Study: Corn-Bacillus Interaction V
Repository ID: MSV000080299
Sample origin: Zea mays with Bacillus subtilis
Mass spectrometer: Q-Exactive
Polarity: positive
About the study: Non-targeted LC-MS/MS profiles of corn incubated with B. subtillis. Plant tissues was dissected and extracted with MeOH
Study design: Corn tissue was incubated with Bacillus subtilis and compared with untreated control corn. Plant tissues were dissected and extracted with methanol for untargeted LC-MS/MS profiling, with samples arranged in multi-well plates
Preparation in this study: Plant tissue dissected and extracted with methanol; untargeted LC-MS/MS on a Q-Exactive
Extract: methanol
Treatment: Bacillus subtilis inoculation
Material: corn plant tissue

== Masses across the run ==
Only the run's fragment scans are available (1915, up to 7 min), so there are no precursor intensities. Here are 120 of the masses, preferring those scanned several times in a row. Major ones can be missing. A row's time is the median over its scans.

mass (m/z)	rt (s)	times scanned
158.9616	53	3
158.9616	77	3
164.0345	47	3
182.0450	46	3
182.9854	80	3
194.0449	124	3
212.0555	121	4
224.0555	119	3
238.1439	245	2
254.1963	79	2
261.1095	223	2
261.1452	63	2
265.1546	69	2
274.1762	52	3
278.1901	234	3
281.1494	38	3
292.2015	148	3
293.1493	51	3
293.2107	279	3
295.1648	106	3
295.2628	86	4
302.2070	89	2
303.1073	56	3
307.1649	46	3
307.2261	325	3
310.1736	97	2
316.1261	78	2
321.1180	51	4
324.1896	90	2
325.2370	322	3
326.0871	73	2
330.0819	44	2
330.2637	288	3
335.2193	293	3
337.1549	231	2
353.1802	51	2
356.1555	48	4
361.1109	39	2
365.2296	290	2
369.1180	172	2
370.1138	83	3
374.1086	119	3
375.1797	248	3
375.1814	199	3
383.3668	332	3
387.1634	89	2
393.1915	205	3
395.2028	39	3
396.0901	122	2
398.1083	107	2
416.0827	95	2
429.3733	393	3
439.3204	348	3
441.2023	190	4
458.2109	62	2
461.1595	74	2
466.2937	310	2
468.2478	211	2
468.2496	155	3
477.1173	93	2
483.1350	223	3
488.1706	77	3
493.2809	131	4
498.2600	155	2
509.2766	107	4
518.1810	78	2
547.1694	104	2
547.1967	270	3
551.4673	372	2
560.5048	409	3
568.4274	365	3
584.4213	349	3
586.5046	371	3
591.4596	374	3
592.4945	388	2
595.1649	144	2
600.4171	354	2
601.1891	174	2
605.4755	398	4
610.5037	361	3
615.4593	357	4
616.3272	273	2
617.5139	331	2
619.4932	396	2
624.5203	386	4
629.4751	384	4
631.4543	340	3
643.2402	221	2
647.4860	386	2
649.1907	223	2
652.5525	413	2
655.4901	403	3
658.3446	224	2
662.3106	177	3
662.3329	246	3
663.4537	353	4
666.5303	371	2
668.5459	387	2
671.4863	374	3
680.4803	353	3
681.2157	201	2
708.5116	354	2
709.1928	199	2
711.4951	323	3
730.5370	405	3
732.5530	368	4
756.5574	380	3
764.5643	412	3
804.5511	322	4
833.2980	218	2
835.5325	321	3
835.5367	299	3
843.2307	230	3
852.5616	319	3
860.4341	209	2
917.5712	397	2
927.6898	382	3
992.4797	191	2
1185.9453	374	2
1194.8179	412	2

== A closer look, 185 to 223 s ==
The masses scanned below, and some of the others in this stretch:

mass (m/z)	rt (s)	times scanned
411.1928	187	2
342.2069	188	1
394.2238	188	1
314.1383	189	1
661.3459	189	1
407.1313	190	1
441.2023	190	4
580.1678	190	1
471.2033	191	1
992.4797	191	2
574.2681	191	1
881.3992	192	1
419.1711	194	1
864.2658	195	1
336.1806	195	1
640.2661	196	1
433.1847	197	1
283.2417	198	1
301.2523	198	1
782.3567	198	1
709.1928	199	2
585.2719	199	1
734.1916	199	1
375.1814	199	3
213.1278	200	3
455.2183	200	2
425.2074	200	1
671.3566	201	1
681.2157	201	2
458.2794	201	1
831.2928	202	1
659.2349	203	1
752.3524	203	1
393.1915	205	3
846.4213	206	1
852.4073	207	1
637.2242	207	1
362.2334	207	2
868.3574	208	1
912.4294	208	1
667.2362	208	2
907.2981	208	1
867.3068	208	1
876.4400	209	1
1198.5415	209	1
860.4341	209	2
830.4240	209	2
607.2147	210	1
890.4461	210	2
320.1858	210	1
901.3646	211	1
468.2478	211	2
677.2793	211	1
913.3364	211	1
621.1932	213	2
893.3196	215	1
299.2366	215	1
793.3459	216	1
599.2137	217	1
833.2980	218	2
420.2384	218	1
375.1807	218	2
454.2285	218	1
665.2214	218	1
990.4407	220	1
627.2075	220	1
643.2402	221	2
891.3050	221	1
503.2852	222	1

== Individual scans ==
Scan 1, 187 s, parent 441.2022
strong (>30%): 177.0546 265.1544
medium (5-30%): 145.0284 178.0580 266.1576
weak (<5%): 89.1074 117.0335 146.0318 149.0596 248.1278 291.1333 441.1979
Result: Diferuloyl putrescine, C24H28N2O6, [M+H]+, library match (level 2). SMILES C(=CC(=O)NCCCCNC(=O)C=Cc1ccc(O)c(OC)c1)c1ccc(O)c(OC)c1. Compound class: Benzenoids > Phenols.
Fragment ions:
117.0335 = C8H5O+
145.0284 = C9H5O2+
149.0596 = C9H9O2+ from *C=Cc1ccc(O)c(OC)c1
177.0546 = C10H9O3+ feruloyl acylium
248.1278 = C14H18NO3+ from *CCCCNC(=O)C=Cc1ccc(O)c(OC)c1
265.1544 = C14H21N2O3+ from *NCCCCNC(=O)C=Cc1ccc(O)c(OC)c1
291.1333 = C15H19N2O4+ from *C(=O)NCCCCNC(=O)C=Cc1ccc(O)c(OC)c1
441.1979 = C24H29N2O6+ (precursor)

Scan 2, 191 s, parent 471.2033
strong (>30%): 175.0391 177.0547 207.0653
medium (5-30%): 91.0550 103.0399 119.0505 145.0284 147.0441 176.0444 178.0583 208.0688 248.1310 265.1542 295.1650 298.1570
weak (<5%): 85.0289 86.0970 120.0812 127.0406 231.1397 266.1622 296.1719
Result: By mass alone: 103.0399 C4H7O3+, 91.0550 C7H7+.

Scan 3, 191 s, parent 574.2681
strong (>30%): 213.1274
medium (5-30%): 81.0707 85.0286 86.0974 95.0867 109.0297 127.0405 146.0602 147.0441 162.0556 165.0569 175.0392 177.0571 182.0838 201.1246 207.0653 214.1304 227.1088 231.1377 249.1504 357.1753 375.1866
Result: By mass alone: 95.0867 C7H11+, 86.0974 C5H12N+, 85.0286 C4H5O2+, 81.0707 C6H9+.

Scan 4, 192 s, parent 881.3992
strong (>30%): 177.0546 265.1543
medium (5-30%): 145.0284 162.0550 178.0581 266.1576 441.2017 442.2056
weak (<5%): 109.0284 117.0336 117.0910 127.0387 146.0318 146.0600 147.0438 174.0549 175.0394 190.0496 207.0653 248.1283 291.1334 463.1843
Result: Elutes with scan 1, and the two masses fit one molecule, C24H28N2O6, as [M+H]+ there and [2M+H]+ here. So this ion is probably C48H57N4O12+.
Fragment ions:
145.0284 = C9H5O2+
146.0600 = C9H8NO+
162.0550 = C9H8NO2+
177.0546 = C10H9O3+
248.1283 = C14H18NO3+
265.1543 = C14H21N2O3+
291.1334 = C15H19N2O4+
441.2017 = C24H29N2O6+

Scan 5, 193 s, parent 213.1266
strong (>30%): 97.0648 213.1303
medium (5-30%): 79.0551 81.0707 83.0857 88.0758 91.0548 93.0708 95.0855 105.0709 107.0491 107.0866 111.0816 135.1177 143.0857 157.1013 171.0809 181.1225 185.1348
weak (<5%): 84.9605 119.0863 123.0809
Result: Neutral losses: C3H6 to 171.0809. By mass alone: 157.1013 C12H13+, 143.0857 C11H11+, 135.1177 C10H15+, 123.0809 C8H11O+, 119.0863 C9H11+, 111.0816 C7H11O+, 107.0866 C8H11+, 105.0709 C8H9+, 95.0855 C7H11+, 93.0708 C7H9+, 91.0548 C7H7+, 83.0857 C6H11+, 81.0707 C6H9+, 79.0551 C6H7+. Often a marker: 91.0548 (benzyl or tropylium); isomers are possible.

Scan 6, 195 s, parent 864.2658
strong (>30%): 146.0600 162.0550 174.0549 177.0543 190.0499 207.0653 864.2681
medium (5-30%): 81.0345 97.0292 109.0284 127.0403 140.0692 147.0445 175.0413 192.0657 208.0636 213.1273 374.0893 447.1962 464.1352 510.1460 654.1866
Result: By mass alone: 97.0292 C5H5O2+, 81.0345 C5H5O+.

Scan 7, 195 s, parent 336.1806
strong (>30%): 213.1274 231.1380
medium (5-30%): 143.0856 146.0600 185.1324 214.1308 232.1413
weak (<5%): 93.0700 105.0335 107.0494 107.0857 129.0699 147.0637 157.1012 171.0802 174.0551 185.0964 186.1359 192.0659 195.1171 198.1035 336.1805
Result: Ion formula C18H26NO5+; adduct and structure open. (p = 1.00).
Fragment ions:
143.0856 = C11H11+
146.0600 = C9H8NO+
157.1012 = C12H13+
185.1324 = C14H17+
213.1274 = C15H17O+
231.1380 = C15H19O2+
336.1805 = C18H26NO5+ (precursor)

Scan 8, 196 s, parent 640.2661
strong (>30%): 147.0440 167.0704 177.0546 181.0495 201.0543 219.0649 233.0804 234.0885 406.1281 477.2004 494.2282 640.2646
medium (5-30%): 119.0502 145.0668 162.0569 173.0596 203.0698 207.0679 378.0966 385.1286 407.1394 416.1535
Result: No annotation.

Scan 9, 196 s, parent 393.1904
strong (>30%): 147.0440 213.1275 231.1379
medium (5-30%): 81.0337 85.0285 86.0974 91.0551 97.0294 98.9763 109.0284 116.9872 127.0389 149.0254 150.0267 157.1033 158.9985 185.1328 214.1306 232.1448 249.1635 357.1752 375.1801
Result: Neutral losses: H2O to 375.1801, C6H10O5 to 231.1379, C6H12O6 to 213.1275. By mass alone: 97.0294 C5H5O2+, 91.0551 C7H7+, 86.0974 C5H12N+, 85.0285 C4H5O2+.

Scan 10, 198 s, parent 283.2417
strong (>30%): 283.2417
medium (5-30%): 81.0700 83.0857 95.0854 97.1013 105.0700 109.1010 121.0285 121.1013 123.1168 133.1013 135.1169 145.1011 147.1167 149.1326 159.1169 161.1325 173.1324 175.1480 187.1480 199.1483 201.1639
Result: Ion formula C21H31+; adduct and structure open. (p = 0.95).
Possible structures for C21H34O2 [M+H-2H2O]+ (probability):
C=CC1CCC2C3C(O)CC4CC(O)CCC4(C)C3CCC12C, p=16%
C=CC1CCC2C3CCC4CC(O)CCC4(C)C3CC(O)C12C, p=9%
other, p=75%
Fragment ions:
81.0700 = C6H9+
83.0857 = C6H11+
95.0854 = C7H11+
97.1013 = C7H13+
105.0700 = C8H9+
109.1010 = C8H13+
121.1013 = C9H13+
123.1168 = C9H15+
133.1013 = C10H13+
135.1169 = C10H15+
145.1011 = C11H13+
147.1167 = C11H15+
149.1326 = C11H17+
159.1169 = C12H15+
161.1325 = C12H17+
173.1324 = C13H17+
175.1480 = C13H19+
187.1480 = C14H19+ (loss of C7H12)
199.1483 = C15H19+ (loss of C6H12)
201.1639 = C15H21+ (loss of C6H10)
283.2417 = C21H31+ (precursor)

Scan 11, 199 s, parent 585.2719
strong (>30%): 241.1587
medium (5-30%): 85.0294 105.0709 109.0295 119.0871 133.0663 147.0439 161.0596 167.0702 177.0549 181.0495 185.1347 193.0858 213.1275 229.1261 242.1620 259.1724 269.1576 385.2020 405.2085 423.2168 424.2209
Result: Neutral losses: C6H10O5 to 423.2168. By mass alone: 109.0295 C6H5O2+, 105.0709 C8H9+, 85.0294 C4H5O2+.

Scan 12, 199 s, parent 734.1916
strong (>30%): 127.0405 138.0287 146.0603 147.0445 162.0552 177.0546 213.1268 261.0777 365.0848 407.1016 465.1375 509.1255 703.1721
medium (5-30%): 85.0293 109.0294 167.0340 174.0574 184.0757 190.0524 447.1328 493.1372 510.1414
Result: By mass alone: 109.0294 C6H5O2+, 85.0293 C4H5O2+.

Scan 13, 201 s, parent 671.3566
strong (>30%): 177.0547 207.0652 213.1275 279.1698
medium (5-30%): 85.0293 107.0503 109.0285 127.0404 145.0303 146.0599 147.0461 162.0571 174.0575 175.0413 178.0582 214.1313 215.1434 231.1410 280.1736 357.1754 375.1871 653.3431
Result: By mass alone: 107.0503 C7H7O+, 85.0293 C4H5O2+.

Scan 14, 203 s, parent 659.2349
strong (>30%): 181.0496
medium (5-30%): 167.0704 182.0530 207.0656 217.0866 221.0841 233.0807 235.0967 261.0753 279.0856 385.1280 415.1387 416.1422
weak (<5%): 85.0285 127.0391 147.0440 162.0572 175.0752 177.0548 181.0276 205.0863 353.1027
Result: Likely formula C33H38O14 ([M+H]+, ion C33H39O14+). (p = 0.96). Likely class: Furanoid lignans.
Fragment ions:
167.0704 = C9H11O3+
175.0752 = C11H11O2+
177.0548 = C10H9O3+
181.0496 = C9H9O4+
207.0656 = C11H11O4+
217.0866 = C13H13O3+
233.0807 = C13H13O4+
235.0967 = C13H15O4+
261.0753 = C14H13O5+
279.0856 = C14H15O6+
353.1027 = C20H17O6+
385.1280 = C21H21O7+
415.1387 = C22H23O8+

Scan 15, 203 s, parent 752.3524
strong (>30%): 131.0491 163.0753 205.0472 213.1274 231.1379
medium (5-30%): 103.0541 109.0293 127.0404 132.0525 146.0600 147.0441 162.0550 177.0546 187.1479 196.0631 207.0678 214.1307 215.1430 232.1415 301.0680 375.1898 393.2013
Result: By mass alone: 109.0293 C6H5O2+, 103.0541 C8H7+.

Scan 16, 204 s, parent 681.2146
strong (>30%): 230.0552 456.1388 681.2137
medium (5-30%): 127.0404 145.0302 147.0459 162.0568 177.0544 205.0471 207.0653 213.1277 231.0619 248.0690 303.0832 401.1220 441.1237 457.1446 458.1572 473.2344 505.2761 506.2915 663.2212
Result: Comes out with scan 14, and the two masses fit one molecule, C33H38O14, as [M+H]+ there and [M+Na]+ here. The ion is then C33H38NaO14+.
Fragment ions:
177.0544 = C10H9O3+
205.0471 = C9H10NaO4+
207.0653 = C11H11O4+
213.1277 = C15H17O+
230.0552 = C11H11NaO4+•
231.0619 = C11H12NaO4+
248.0690 = C13H12O5+•
303.0832 = C14H16NaO6+
473.2344 = C30H33O5+
681.2137 = C33H38NaO14+ (precursor)

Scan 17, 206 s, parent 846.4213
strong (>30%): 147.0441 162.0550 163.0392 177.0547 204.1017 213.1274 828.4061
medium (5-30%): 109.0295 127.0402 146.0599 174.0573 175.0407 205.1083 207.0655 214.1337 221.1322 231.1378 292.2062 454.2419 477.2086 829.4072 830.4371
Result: By mass alone: 109.0295 C6H5O2+.

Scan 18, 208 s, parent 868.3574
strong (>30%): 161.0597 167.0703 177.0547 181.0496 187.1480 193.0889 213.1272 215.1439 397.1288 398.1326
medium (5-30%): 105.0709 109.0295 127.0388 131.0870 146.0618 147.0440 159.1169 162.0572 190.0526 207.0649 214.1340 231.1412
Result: By mass alone: 159.1169 C12H15+, 109.0295 C6H5O2+, 105.0709 C8H9+.

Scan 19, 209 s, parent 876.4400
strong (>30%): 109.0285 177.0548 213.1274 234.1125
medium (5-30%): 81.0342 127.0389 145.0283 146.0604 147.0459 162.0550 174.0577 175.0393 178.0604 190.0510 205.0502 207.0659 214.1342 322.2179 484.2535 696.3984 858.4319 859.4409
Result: Neutral losses: H2O to 858.4319. By mass alone: 81.0342 C5H5O+.

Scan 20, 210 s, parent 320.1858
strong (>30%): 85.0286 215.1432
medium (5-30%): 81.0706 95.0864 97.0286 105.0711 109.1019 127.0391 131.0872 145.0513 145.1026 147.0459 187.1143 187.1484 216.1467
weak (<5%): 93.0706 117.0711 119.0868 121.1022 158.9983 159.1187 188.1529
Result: Tentative formulas, best first: C18H26NO4+, score 0.72. Assuming C18H26NO4+: fragments: 215.1432 C15H19O+, 187.1484 C14H19+, 127.0391 C6H7O3+, 109.1019 C8H13+, 97.0286 C5H5O2+, 95.0864 C7H11+, 85.0286 C4H5O2+, 81.0706 C6H9+.

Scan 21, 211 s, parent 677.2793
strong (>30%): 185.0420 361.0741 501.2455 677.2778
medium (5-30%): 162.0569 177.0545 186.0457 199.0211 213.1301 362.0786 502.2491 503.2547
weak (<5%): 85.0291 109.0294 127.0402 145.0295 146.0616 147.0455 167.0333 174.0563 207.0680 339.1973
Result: Best ion formula, uncertain: C32H46NaO14+. (p = 0.84).
Fragment ions:
177.0545 = C10H9O3+
185.0420 = C6H10NaO5+
199.0211 = C6H8NaO6+
361.0741 = C12H18NaO11+
501.2455 = C26H38NaO8+
677.2778 = C32H46NaO14+ (precursor)

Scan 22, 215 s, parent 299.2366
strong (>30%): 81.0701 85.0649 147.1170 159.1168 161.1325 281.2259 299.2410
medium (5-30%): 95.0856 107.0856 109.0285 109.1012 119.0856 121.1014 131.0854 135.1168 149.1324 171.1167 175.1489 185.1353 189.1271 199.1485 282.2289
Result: C21H32O2, seen as [M+H-H2O]+. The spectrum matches pregnenolone, CC(=O)C1CCC2C3CC=C4CC(O)CCC4(C)C3CCC12C (MSI level 2). Belongs to Lipids and lipid-like molecules > Steroids and steroid derivatives.
Fragment ions:
81.0701 = C6H9+
85.0649 = C5H9O+
95.0856 = C7H11+
107.0856 = C8H11+
109.1012 = C8H13+
119.0856 = C9H11+
121.1014 = C9H13+
131.0854 = C10H11+
135.1168 = C10H15+
147.1170 = C11H15+
149.1324 = C11H17+
159.1168 = C12H15+
161.1325 = C12H17+
171.1167 = C13H15+
175.1489 = C13H19+
189.1271 = C13H17O+
199.1485 = C15H19+
281.2259 = C21H29+ (loss of H2O)

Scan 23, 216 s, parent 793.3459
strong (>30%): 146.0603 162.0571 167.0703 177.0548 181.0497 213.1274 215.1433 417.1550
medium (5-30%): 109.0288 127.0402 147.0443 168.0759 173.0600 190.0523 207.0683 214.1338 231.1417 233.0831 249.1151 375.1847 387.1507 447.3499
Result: By mass alone: 109.0288 C6H5O2+.

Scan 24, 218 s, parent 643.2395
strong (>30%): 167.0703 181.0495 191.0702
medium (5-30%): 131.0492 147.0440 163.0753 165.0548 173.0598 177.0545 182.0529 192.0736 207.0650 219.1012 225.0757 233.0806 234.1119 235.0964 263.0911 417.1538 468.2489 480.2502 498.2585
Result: Neutral formula C33H38O13 ([M+H]+); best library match HDPP-syringaresinol, SMILES COc1cc(C(=O)C(CO)Oc2c(OC)cc(C3OCC4C(c5cc(OC)c(O)c(OC)c5)OCC34)cc2OC)cc(OC)c1O.
Fragment ions:
131.0492 = C9H7O+
163.0753 = C10H11O2+
165.0548 = C9H9O3+
167.0703 = C9H11O3+
173.0598 = C11H9O2+
181.0495 = C9H9O4+ from *C(=O)c1cc(OC)c(O)c(OC)c1
191.0702 = C11H11O3+
207.0650 = C11H11O4+
219.1012 = C13H15O3+
225.0757 = C11H13O5+ from *C(CO)C(=O)c1cc(OC)c(O)c(OC)c1
233.0806 = C13H13O4+
235.0964 = C13H15O4+
263.0911 = C14H15O5+
417.1538 = C22H25O8+

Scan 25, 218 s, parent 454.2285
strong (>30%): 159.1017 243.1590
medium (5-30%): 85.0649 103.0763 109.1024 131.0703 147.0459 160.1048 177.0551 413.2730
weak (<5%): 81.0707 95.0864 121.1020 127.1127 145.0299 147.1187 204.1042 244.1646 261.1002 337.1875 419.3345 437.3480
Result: Likely formula C19H32O11 ([M+NH4]+, ion C19H36NO11+). (p = 0.94).
Fragment ions:
85.0649 = C5H9O+
103.0763 = C5H11O2+
131.0703 = C6H11O3+
159.1017 = C8H15O3+
177.0551 = C10H9O3+
243.1590 = C13H23O4+

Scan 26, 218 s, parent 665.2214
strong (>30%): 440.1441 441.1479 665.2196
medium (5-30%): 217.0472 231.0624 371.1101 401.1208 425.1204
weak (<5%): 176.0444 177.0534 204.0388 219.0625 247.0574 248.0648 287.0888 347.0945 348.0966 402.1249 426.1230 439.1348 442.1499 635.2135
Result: Appears at about the same time as scan 24, and together they fit one molecule, C33H38O13, as [M+H]+ there and [M+Na]+ here. The ion is then C33H38NaO13+.
Possible structures for C33H38O13 [M+Na]+ (probability):
HDPP-syringaresinol, COc1cc(C(=O)C(CO)Oc2c(OC)cc(C3OCC4C(c5cc(OC)c(O)c(OC)c5)OCC34)cc2OC)cc(OC)c1O (in silico), p=23%
other, p=77%
Fragment ions:
217.0472 = C10H10NaO4+
231.0624 = C11H12NaO4+
665.2196 = C33H38NaO13+ (precursor)

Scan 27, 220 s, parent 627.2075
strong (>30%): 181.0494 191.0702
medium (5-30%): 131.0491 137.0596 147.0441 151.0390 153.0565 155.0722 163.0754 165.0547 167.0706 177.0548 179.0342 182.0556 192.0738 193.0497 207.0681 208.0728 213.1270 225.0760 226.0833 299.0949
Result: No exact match. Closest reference: HDPP-syringaresinol, COc1cc(C(=O)C(CO)Oc2c(OC)cc(C3OCC4C(c5cc(OC)c(O)c(OC)c5)OCC34)cc2OC)cc(OC)c1O ([M+H]+ 643.2385), shifted by -16.0313 (-CH4). (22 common, 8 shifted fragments) Formula C32H34O13, [M+H]+. The link is tentative.
Fragment ions:
131.0491 = C9H7O+
137.0596 = C8H9O2+
147.0441 = C9H7O2+
151.0390 = C8H7O3+
163.0754 = C10H11O2+
165.0547 = C9H9O3+
167.0706 = C9H11O3+
177.0548 = C10H9O3+
179.0342 = C9H7O4+
181.0494 = C9H9O4+
191.0702 = C11H11O3+
193.0497 = C10H9O4+
208.0728 = C11H12O4+•
225.0760 = C11H13O5+
226.0833 = C11H14O5+•

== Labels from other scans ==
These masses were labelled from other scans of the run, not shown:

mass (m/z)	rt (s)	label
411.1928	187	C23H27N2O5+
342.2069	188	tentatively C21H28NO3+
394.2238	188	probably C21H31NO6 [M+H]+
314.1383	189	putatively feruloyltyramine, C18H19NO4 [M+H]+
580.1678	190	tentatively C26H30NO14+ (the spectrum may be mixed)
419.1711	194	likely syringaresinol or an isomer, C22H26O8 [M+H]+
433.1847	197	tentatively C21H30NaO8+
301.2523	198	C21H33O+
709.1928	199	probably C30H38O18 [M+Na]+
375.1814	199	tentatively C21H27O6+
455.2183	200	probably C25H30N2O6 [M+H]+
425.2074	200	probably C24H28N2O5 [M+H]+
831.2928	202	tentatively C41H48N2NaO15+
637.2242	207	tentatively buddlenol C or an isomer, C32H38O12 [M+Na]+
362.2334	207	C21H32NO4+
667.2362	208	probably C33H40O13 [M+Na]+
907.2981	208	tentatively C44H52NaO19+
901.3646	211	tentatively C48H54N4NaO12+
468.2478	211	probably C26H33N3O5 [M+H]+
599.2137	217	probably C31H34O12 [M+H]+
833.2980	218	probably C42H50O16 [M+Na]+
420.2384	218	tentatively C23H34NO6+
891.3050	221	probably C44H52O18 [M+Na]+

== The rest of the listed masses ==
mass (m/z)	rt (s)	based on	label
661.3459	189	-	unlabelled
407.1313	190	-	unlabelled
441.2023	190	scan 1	putatively Diferuloyl putrescine, C24H28N2O6 [M+H]+
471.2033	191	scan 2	unlabelled
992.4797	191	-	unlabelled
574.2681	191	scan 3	unlabelled
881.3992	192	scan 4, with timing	probably [2M+H]+ of the molecule that gives 441.2023 (putatively Diferuloyl putrescine)
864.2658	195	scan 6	unlabelled
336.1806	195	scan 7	C18H26NO5+
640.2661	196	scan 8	unlabelled
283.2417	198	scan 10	C21H31+
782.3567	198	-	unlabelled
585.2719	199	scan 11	unlabelled
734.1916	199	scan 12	unlabelled
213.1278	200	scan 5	unlabelled
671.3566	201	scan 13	unlabelled
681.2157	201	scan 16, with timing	probably [M+Na]+ of the molecule that gives 659.2349 (C33H38O14)
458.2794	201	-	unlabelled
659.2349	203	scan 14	probably C33H38O14 [M+H]+
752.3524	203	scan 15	unlabelled
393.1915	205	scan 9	unlabelled
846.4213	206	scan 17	unlabelled
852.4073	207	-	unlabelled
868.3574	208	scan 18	unlabelled
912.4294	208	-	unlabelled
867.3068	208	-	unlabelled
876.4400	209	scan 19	unlabelled
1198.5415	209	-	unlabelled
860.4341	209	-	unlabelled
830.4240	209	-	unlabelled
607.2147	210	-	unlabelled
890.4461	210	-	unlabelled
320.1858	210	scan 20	unlabelled
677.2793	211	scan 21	tentatively C32H46NaO14+
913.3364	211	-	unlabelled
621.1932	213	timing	probably [M+Na]+ of the molecule that gives 599.2137 (C31H34O12)
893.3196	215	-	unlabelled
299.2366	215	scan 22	putatively pregnenolone, C21H32O2 [M+H-H2O]+
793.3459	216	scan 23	unlabelled
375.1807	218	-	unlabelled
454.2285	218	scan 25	probably C19H32O11 [M+NH4]+
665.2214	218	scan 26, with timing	probably [M+Na]+ of the molecule that gives 643.2402 (putatively HDPP-syringaresinol)
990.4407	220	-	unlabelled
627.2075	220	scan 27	probably C32H34O13 [M+H]+
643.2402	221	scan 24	putatively HDPP-syringaresinol, C33H38O13 [M+H]+
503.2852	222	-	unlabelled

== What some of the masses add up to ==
- At 190 s, 2 masses probably come from one molecule, putatively Diferuloyl putrescine (C24H28N2O6): 441.2023 [M+H]+ and 881.3992 [2M+H]+.
- At 203 s, 2 masses probably come from one molecule, C33H38O14: 659.2349 [M+H]+ and 681.2157 [M+Na]+.
- At 217 s, 2 masses probably come from one molecule, C31H34O12: 599.2137 [M+H]+ and 621.1932 [M+Na]+.
- At 221 s, 2 masses probably come from one molecule, putatively HDPP-syringaresinol (C33H38O13): 643.2402 [M+H]+ and 665.2214 [M+Na]+.